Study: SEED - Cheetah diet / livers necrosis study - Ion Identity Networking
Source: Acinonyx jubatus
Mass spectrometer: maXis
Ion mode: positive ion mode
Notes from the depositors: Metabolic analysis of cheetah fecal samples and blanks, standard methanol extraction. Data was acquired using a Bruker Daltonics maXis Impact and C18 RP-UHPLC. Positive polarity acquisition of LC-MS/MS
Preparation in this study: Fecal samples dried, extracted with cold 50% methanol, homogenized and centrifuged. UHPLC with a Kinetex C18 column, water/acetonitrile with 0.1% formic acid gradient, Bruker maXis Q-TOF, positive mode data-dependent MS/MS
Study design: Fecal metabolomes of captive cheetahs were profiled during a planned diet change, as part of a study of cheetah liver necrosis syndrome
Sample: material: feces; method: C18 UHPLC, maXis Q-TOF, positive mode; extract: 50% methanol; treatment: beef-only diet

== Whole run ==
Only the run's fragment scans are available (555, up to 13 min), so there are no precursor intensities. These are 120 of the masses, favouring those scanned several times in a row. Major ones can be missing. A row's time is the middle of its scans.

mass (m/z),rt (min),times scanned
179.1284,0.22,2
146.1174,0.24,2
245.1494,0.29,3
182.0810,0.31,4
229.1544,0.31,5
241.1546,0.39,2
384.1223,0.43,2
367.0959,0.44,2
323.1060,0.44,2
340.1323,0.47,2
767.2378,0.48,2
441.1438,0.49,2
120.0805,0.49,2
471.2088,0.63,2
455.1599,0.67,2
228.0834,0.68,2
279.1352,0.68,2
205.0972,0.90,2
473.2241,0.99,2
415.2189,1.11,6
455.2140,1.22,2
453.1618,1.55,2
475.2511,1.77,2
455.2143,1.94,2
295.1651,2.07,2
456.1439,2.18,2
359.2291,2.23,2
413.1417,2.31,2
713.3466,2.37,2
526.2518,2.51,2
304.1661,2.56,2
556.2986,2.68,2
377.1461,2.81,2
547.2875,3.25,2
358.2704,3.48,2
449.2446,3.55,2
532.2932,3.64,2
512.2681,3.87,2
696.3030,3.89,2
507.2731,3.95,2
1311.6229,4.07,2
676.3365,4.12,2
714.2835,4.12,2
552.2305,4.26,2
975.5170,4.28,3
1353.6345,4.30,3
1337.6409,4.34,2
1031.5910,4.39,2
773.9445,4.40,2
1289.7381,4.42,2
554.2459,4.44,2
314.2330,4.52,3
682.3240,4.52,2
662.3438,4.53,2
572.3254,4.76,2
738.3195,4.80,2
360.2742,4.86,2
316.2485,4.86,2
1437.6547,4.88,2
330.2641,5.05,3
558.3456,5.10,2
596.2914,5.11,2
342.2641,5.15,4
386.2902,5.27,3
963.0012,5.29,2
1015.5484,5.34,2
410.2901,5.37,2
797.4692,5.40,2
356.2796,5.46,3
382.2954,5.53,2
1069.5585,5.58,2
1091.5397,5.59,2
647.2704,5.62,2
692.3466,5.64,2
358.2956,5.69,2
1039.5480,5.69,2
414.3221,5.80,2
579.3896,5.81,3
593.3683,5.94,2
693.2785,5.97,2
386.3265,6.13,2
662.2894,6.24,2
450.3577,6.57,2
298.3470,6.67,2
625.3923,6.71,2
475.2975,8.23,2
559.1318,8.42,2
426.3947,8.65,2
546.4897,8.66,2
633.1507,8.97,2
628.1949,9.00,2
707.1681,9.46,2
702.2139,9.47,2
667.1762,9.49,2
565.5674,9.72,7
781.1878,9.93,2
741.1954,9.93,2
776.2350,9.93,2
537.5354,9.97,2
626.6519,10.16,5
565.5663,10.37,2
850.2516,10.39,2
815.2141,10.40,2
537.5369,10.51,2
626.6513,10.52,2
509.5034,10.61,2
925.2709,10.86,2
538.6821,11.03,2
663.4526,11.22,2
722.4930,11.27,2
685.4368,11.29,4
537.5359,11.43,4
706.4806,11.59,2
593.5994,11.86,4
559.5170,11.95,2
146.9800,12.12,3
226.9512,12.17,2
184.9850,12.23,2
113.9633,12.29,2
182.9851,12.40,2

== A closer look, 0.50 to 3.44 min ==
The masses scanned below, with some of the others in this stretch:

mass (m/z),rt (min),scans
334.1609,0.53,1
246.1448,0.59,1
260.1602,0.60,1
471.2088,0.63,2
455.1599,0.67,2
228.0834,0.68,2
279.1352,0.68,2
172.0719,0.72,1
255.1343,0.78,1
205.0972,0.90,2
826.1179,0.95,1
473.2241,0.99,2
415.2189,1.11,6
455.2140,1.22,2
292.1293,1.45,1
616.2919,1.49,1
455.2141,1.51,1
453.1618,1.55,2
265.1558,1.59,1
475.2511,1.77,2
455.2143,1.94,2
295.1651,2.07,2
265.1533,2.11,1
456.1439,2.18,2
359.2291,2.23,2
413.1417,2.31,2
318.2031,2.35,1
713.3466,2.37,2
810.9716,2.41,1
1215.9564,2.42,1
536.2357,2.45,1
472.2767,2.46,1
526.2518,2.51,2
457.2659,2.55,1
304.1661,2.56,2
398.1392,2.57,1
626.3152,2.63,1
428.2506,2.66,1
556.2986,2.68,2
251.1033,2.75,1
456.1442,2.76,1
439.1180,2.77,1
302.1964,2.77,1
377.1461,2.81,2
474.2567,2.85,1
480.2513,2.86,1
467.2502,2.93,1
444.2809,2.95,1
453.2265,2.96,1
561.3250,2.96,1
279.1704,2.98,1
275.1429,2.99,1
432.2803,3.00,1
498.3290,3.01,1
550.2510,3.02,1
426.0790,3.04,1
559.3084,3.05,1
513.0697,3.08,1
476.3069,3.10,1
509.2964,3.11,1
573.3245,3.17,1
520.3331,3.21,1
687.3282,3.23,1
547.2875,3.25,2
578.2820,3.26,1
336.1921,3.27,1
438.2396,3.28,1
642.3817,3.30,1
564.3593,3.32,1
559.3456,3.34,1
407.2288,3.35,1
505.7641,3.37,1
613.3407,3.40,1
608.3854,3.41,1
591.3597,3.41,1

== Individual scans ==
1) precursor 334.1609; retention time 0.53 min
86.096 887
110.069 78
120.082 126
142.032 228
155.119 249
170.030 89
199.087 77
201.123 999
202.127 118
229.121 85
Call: Likely formula C13H23N3O7 ([M+H]+, ion C13H24N3O7+). A better scan would help confirm this.
Annotated peaks:
- 201.123: C9H17N2O3+
- 199.087: C12H11N2O+
- 170.030: C3H8NO7+
- 120.082: C8H10N+
- 86.096: C5H12N+

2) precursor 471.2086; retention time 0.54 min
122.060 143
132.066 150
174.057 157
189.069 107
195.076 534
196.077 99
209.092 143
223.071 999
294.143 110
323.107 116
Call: By mass alone: 132.066 C5H10NO3+, 122.060 C7H8NO+. Formula: undetermined. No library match.

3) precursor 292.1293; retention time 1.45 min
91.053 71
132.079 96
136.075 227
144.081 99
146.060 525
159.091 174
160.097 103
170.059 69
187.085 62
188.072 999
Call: Composition C14H18N3O4+; not identified further. Likely class: Carboxylic acids and derivatives.
Annotated peaks:
- 170.059: C11H8NO+
- 160.097: C7H14NO3+
- 159.091: C10H11N2+
- 146.060: C9H8NO+
- 144.081: C10H10N+
- 136.075: C8H10NO+

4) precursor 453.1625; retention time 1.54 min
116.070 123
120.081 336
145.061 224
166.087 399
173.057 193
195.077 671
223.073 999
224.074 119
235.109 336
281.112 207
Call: Likely formula C19H24N4O9 ([M+H]+, ion C19H25N4O9+).

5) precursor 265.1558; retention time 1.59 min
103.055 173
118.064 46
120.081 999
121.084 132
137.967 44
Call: [M+H]+ of C14H20N2O3; probably Phenylalanylvaline, CC(C)C(NC(=O)C(N)Cc1ccccc1)C(=O)O or a near isomer. Likely class: Carboxylic acids and derivatives.
Annotated peaks:
- 120.081: C8H10N+
- 118.064: C8H8N+
- 103.055: C8H7+
Chance of each structure for C14H20N2O3 [M+H]+:
- 0.38 Phenylalanylvaline, CC(C)C(NC(=O)C(N)Cc1ccccc1)C(=O)O
- 0.62 not listed

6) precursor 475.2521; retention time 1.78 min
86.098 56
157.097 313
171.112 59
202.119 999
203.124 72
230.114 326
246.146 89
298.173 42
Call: Tentative composition C19H35N6O8+.
Annotated peaks:
- 246.146: C10H20N3O4+
- 230.114: C9H16N3O4+
- 202.119: C8H16N3O3+
- 171.112: C8H15N2O2+
- 157.097: C7H13N2O2+

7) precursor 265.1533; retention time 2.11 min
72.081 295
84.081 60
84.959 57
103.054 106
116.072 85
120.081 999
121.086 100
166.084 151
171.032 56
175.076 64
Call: Likely formula C14H20N2O3 ([M+H]+, ion C14H21N2O3+). Likely class: Carboxylic acids and derivatives.
Annotated peaks:
- 120.081: C8H10N+
- 103.054: C8H7+
- 84.081: C5H10N+
- 72.081: C4H10N+
Chance of each structure for C14H20N2O3 [M+H]+:
- 0.10 Valylphenylalanine, CC(C)C(N)C(=O)NC(Cc1ccccc1)C(=O)O
- 0.90 not listed

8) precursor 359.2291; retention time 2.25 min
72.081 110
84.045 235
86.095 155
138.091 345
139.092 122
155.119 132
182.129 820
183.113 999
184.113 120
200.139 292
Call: [M+H]+ of C16H30N4O5; a weak lead is Gln-Val-Leu, CC(C)CC(NC(=O)C(NC(=O)C(N)CCC(N)=O)C(C)C)C(=O)O or something close to it. Likely class: Carboxylic acids and derivatives.
Annotated peaks:
- 200.139: C9H18N3O2+
- 183.113: C9H15N2O2+
- 182.129: C9H16N3O+
- 138.091: C8H12NO+
- 86.095: C5H12N+
- 84.045: C4H6NO+
- 72.081: C4H10N+
Chance of each structure for C16H30N4O5 [M+H]+:
- 0.37 Gln-Val-Leu, CC(C)CC(NC(=O)C(NC(=O)C(N)CCC(N)=O)C(C)C)C(=O)O
- 0.11 Gln-Val-Ile, CCC(C)C(NC(=O)C(NC(=O)C(N)CCC(N)=O)C(C)C)C(=O)O
- 0.52 not listed

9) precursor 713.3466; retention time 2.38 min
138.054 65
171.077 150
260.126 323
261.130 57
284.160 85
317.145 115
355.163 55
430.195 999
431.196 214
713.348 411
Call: Tentative composition C30H49N8O12+. Likely class: Polypeptides.
Annotated peaks:
- 713.348: C30H49N8O12+ precursor
- 317.145: C12H21N4O6+
- 284.160: C13H22N3O4+
- 260.126: C11H14N7O+
- 171.077: C7H11N2O3+
- 138.054: C7H8NO2+

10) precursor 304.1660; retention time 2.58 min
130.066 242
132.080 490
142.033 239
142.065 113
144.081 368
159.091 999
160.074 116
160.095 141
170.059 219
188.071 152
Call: [M+H]+ of C16H21N3O3; a weak lead is tryptophylvaline, CC(C)C(NC(=O)C(N)Cc1c[nH]c2ccccc12)C(=O)O or something close to it. Likely class: Carboxylic acids and derivatives.
Annotated peaks:
- 188.071: C11H10NO2+
- 159.091: C10H11N2+
- 144.081: C10H10N+
- 142.065: C10H8N+
- 132.080: C9H10N+
- 130.066: C9H8N+

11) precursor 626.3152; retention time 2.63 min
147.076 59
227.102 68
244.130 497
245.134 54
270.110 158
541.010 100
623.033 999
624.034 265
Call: Tentative composition C27H44N7O10+. Some main peaks are unassigned, so the spectrum may be mixed.

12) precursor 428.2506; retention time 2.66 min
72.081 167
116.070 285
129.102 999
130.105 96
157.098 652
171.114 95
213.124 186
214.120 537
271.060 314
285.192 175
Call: [M+H]+ of C19H33N5O6; a weak lead is CC(C)C(NC(=O)CN)C(=O)NCC(=O)NC(C(=O)N1CCCC1C(=O)O)C(C)C or something close to it. Likely class: Polypeptides.
Annotated peaks:
- 285.192: C13H25N4O3+
- 213.124: C10H17N2O3+
- 129.102: C6H13N2O+
- 116.070: C5H10NO2+
- 72.081: C4H10N+

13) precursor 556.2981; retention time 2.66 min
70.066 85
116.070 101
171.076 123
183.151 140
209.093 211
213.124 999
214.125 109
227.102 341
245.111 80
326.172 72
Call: Tentative composition C25H42N5O9+.
Annotated peaks:
- 227.102: C10H15N2O4+
- 213.124: C10H17N2O3+
- 209.093: C10H13N2O3+
- 171.076: C7H11N2O3+
- 116.070: C5H10NO2+
- 70.066: C4H8N+

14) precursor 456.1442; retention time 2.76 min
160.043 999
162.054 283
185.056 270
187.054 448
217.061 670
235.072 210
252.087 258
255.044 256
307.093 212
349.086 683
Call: Tentative composition C19H26N3O8S+.
Annotated peaks:
- 349.086: C16H17N2O5S+
- 307.093: C14H15N2O6+
- 255.044: C10H11N2O4S+
- 252.087: C12H14NO5+
- 235.072: C11H11N2O4+
- 217.061: C11H9N2O3+
- 185.056: C7H9N2O4+
- 162.054: C9H8NO2+
- 160.043: C6H10NO2S+

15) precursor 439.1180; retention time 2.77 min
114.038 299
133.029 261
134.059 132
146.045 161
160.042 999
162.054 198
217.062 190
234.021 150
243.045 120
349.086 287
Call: Tentative composition C19H23N2O8S+.
Annotated peaks:
- 234.021: C11H8NO3S+
- 162.054: C9H8NO2+
- 160.042: C6H10NO2S+
- 146.045: C5H8NO4+
- 133.029: C8H5O2+
- 114.038: C5H8NS+

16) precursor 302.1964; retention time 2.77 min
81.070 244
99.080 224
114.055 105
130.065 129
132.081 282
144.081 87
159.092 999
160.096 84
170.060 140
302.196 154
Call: Tentative composition C15H28NO5+. A better scan would help confirm this. Some main peaks are unassigned, so the spectrum may be mixed.

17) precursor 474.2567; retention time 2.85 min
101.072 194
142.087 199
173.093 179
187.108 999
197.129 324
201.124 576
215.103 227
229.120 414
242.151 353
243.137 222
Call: Likely formula C20H35N5O8 ([M+H]+, ion C20H36N5O8+).
Annotated peaks:
- 243.137: C16H19O2+
- 229.120: C13H15N3O+•
- 215.103: C9H15N2O4+
- 201.124: C9H17N2O3+
- 197.129: C10H17N2O2+
- 187.108: C8H15N2O3+
- 173.093: C7H13N2O3+
- 101.072: C4H9N2O+

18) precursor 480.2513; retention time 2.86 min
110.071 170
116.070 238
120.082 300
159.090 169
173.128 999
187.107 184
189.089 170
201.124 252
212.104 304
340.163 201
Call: By mass alone: 173.128 C8H17N2O2+, 116.070 C5H10NO2+. Formula: undetermined. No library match.

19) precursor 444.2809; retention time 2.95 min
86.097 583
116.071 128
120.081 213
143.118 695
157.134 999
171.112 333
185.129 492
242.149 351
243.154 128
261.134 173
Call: Likely formula C20H37N5O6 ([M+H]+, ion C20H38N5O6+). Likely class: Polypeptides.
Annotated peaks:
- 261.134: C12H21O6+
- 242.149: C11H20N3O3+
- 185.129: C9H17N2O2+
- 171.112: C8H15N2O2+
- 157.134: C8H17N2O+
- 143.118: C7H15N2O+
- 120.081: C8H10N+
- 116.071: C5H10NO2+
- 86.097: C5H12N+

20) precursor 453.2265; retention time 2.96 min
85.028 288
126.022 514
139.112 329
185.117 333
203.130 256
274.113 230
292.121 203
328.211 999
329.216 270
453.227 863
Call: Likely formula C19H36N2O8S ([M+H]+, ion C19H37N2O8S+).
Annotated peaks:
- 453.227: C19H37N2O8S+ precursor
- 328.211: C17H30NO5+
- 292.121: C12H22NO5S+
- 203.130: C13H17NO+•
- 185.117: C10H17O3+
- 139.112: C9H15O+
- 126.022: C2H8NO3S+
- 85.028: C4H5O2+
Chance of each structure for C19H36N2O8S [M+H]+:
- 0.21 C[N+](C)(C)CC(CC(=O)[O-])OC(=O)CCCCCCCCC(=O)NCCS(=O)(=O)O (in silico)
- 0.79 not listed

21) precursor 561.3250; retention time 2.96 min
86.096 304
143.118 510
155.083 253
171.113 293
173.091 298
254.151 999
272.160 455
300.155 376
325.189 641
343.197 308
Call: Tentative composition C24H45N6O9+.
Annotated peaks:
- 343.197: C15H27N4O5+
- 325.189: C17H27NO5+•
- 300.155: C13H22N3O5+
- 272.160: C12H22N3O4+
- 254.151: C12H20N3O3+
- 173.091: C7H13N2O3+
- 171.113: C8H15N2O2+
- 143.118: C7H15N2O+
- 86.096: C5H12N+

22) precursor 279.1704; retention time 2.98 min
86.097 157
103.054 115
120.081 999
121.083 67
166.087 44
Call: [M+H]+ of C15H22N2O3; a weak lead is H-Phe-Leu-OH, CC(C)CC(NC(=O)C(N)Cc1ccccc1)C(=O)O or something close to it. Likely class: Carboxylic acids and derivatives.
Annotated peaks:
- 166.087: C9H12NO2+
- 120.081: C8H10N+
- 103.054: C8H7+
- 86.097: C5H12N+

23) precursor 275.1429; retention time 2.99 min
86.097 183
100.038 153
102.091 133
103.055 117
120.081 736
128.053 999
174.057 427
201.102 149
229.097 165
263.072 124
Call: By mass alone: 102.091 C5H12NO+. Formula: undetermined. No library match.

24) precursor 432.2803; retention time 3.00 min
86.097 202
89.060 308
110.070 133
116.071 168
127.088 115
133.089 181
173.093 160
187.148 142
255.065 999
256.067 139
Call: Tentative composition C18H42NO10+. This spectrum alone may not be enough to confirm it. Some main peaks are unassigned, so the spectrum may be mixed.

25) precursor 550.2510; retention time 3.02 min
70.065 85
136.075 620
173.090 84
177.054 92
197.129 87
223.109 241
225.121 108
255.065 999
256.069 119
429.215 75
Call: Likely formula C25H35N5O9 ([M+H]+, ion C25H36N5O9+).
Annotated peaks:
- 255.065: C15H11O4+
- 197.129: C10H17N2O2+
- 177.054: C10H9O3+
- 136.075: C8H10NO+
- 70.065: C4H8N+

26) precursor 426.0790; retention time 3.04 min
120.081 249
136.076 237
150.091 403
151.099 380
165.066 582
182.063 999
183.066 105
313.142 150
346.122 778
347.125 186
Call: Likely formula C17H19N3O6S2 ([M+H]+, ion C17H20N3O6S2+).
Annotated peaks:
- 346.122: C17H20N3O3S+
- 313.142: C17H19N3O3+•
- 182.063: C9H12NOS+
- 165.066: C8H9N2O2+
- 151.099: C9H13NO+•
- 150.091: C9H12NO+
- 136.076: C8H10NO+
- 120.081: C8H10N+

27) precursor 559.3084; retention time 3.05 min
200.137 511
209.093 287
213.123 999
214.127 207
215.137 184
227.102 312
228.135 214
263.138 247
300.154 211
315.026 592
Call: Likely formula C24H42N6O9 ([M+H]+, ion C24H43N6O9+). A better scan would help confirm this.
Annotated peaks:
- 300.154: C13H22N3O5+
- 263.138: C14H19N2O3+
- 227.102: C10H15N2O4+
- 213.123: C10H17N2O3+

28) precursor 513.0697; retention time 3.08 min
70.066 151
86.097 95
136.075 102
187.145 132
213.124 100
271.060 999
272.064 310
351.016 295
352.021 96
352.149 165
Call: Losses from the precursor: C6H10O5 to 351.016. Formula: undetermined. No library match.

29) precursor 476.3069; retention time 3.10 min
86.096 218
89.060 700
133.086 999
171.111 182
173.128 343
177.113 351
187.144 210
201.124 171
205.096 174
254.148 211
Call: Tentative composition C20H46NO11+. A better scan would help confirm this.
Annotated peaks:
- 177.113: C8H17O4+
- 133.086: C6H13O3+
- 89.060: C4H9O2+

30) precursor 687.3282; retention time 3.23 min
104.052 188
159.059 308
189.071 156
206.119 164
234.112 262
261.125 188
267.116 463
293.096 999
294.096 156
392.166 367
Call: Formula: undetermined. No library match.

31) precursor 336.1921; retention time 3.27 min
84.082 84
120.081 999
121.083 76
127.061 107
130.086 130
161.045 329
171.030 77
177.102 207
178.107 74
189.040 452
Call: Likely formula C17H25N3O4 ([M+H]+, ion C17H26N3O4+).
Annotated peaks:
- 177.102: C10H13N2O+
- 130.086: C6H12NO2+
- 120.081: C8H10N+
Chance of each structure for C17H25N3O4 [M+H]+:
- 0.12 Phe-Gly-Ile, CCC(C)C(NC(=O)CNC(=O)C(N)Cc1ccccc1)C(=O)O
- 0.09 Gly-Phe-Leu, CC(C)CC(NC(=O)C(Cc1ccccc1)NC(=O)CN)C(=O)O
- 0.07 Phe-Gly-Leu, CC(C)CC(NC(=O)CNC(=O)C(N)Cc1ccccc1)C(=O)O
- 0.07 Gly-Phe-Ile, CCC(C)C(NC(=O)C(Cc1ccccc1)NC(=O)CN)C(=O)O
- 0.03 CC(=O)NC(Cc1ccccc1)C(=O)NC(CCCCN)C(=O)O
- 0.62 not listed

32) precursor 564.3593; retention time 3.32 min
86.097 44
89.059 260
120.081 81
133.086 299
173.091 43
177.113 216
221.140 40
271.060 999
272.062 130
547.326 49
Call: Composition C24H54NO13+; not identified further.

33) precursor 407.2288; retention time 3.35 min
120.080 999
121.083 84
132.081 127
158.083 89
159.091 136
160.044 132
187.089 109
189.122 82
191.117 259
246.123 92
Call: Likely formula C20H30N4O5 ([M+H]+, ion C20H31N4O5+). Likely class: Polypeptides. A better scan would help confirm this.
Annotated peaks:
- 246.123: C13H16N3O2+
- 191.117: C11H15N2O+
- 159.091: C10H11N2+
- 132.081: C9H10N+
- 120.080: C8H10N+
Chance of each structure for C20H30N4O5 [M+H]+:
- 0.08 CCC(C)C(NC(=O)CNC(=O)C(Cc1ccccc1)NC(=O)C(C)N)C(=O)O (in silico)
- 0.03 CC(C)CC(NC(=O)CNC(=O)C(Cc1ccccc1)NC(=O)C(C)N)C(=O)O (in silico)
- 0.89 not listed

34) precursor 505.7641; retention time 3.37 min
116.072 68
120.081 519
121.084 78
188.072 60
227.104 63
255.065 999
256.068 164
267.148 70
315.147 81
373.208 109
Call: By mass alone: 120.081 C8H10N+. Formula: undetermined. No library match.

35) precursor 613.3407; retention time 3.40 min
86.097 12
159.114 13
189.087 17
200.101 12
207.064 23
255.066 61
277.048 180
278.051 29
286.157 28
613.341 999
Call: [M+Na]+ of C26H54O14; best candidate, uncertain: HO-PEG13-OH, OCCOCCOCCOCCOCCOCCOCCOCCOCCOCCOCCOCCOCCO. Likely class: Organooxygen compounds. Another ion of the same compound would help confirm this.

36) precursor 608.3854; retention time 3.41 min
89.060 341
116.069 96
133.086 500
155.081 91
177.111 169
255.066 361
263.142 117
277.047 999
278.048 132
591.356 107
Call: Elutes with scan 35, and the two masses fit one molecule, C26H54O14, as [M+Na]+ there and [M+NH4]+ here. That would make the ion C26H58NO14+.

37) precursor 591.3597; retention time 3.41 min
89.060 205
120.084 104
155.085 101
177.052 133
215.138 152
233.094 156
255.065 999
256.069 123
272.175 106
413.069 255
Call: Elutes with scan 35, and the two masses fit one molecule, C26H54O14, as [M+Na]+ there and [M+H]+ here. [M+H]+ of C26H54O14; best candidate, uncertain: HO-PEG13-OH, OCCOCCOCCOCCOCCOCCOCCOCCOCCOCCOCCOCCOCCO. A better scan would help confirm this.
Annotated peaks:
- 255.065: C15H11O4+
- 155.085: C12H11+
- 89.060: C4H9O2+
Chance of each structure for C26H54O14 [M+H]+:
- 0.51 HO-PEG13-OH, OCCOCCOCCOCCOCCOCCOCCOCCOCCOCCOCCOCCOCCO
- 0.49 not listed

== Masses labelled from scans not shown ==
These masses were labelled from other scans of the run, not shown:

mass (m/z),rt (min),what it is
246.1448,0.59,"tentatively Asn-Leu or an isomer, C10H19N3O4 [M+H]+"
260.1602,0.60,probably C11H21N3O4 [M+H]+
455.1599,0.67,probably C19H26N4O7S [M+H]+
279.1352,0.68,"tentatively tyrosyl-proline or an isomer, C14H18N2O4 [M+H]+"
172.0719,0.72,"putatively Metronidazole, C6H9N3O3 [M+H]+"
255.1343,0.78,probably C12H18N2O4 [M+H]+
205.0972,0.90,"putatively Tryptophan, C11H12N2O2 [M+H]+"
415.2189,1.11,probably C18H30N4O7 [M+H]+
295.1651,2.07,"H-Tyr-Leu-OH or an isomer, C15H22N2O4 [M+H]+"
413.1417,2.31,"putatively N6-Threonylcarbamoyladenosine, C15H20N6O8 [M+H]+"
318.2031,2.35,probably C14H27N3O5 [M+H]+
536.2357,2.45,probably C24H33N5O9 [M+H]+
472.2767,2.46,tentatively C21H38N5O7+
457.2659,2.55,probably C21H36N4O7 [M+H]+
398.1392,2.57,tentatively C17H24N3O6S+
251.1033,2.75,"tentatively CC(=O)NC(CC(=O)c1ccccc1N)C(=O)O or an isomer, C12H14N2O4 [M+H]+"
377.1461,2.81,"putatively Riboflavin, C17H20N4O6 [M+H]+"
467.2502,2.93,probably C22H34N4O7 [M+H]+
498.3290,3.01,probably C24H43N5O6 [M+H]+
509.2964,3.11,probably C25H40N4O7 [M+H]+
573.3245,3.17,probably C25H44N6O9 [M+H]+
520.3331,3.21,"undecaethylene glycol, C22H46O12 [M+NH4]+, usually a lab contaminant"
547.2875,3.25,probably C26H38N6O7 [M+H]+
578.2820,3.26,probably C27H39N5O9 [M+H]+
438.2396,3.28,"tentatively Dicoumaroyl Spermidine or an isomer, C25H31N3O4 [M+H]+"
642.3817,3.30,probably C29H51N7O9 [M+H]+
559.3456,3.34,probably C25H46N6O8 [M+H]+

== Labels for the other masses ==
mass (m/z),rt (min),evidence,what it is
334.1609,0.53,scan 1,probably C13H23N3O7 [M+H]+
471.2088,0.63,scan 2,not assigned
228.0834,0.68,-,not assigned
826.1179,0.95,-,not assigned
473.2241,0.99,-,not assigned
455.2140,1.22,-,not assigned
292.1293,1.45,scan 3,C14H18N3O4+
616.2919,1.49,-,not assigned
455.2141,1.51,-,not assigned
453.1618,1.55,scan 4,probably C19H24N4O9 [M+H]+
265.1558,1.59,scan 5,"likely Phenylalanylvaline or an isomer, C14H20N2O3 [M+H]+"
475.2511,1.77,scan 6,tentatively C19H35N6O8+
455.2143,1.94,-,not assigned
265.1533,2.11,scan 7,probably C14H20N2O3 [M+H]+
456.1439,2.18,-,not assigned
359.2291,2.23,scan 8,"tentatively Gln-Val-Leu or an isomer, C16H30N4O5 [M+H]+"
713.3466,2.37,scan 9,tentatively C30H49N8O12+
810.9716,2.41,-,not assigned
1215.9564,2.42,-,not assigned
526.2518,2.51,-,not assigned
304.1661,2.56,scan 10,"tentatively tryptophylvaline or an isomer, C16H21N3O3 [M+H]+"
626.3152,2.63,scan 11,tentatively C27H44N7O10+ (the spectrum may be mixed)
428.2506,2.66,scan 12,"tentatively CC(C)C(NC(=O)CN)C(=O)NCC(=O)NC(C(=O)N1CCCC1C(=O)O)C(C)C or an isomer, C19H33N5O6 [M+H]+"
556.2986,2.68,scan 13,tentatively C25H42N5O9+
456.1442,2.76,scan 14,tentatively C19H26N3O8S+
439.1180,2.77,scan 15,tentatively C19H23N2O8S+
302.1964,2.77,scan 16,tentatively C15H28NO5+ (the spectrum may be mixed)
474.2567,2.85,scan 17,probably C20H35N5O8 [M+H]+
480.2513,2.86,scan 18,not assigned
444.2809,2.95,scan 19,probably C20H37N5O6 [M+H]+
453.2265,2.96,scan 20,probably C19H36N2O8S [M+H]+
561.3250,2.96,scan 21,tentatively C24H45N6O9+
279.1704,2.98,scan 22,"tentatively H-Phe-Leu-OH or an isomer, C15H22N2O3 [M+H]+"
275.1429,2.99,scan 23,not assigned
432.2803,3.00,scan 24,"tentatively C18H42NO10+ (the spectrum may be mixed), in a PEG-type series, so probably a contaminant"
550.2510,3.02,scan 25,probably C25H35N5O9 [M+H]+
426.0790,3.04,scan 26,probably C17H19N3O6S2 [M+H]+
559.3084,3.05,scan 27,probably C24H42N6O9 [M+H]+
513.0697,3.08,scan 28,not assigned
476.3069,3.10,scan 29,"tentatively C20H46NO11+, in a PEG-type series, so probably a contaminant"
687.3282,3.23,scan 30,not assigned
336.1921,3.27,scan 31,probably C17H25N3O4 [M+H]+
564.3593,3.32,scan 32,"probably C24H54NO13+, in a PEG-type series, so probably a contaminant"
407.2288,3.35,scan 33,probably C20H30N4O5 [M+H]+
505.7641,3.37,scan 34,not assigned
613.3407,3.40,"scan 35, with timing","probably [M+Na]+ of the molecule that gives 591.3597 (tentatively HO-PEG13-OH), usually a lab contaminant"
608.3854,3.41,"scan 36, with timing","probably [M+NH4]+ of the molecule that gives 591.3597 (tentatively HO-PEG13-OH), usually a lab contaminant"
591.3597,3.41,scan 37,"tentatively HO-PEG13-OH, C26H54O14 [M+H]+, usually a lab contaminant"

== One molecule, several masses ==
- At 3.41 min, 3 masses probably come from one molecule, tentatively HO-PEG13-OH (C26H54O14), usually a lab contaminant: 591.3597 [M+H]+, 613.3407 [M+Na]+ and 608.3854 [M+NH4]+.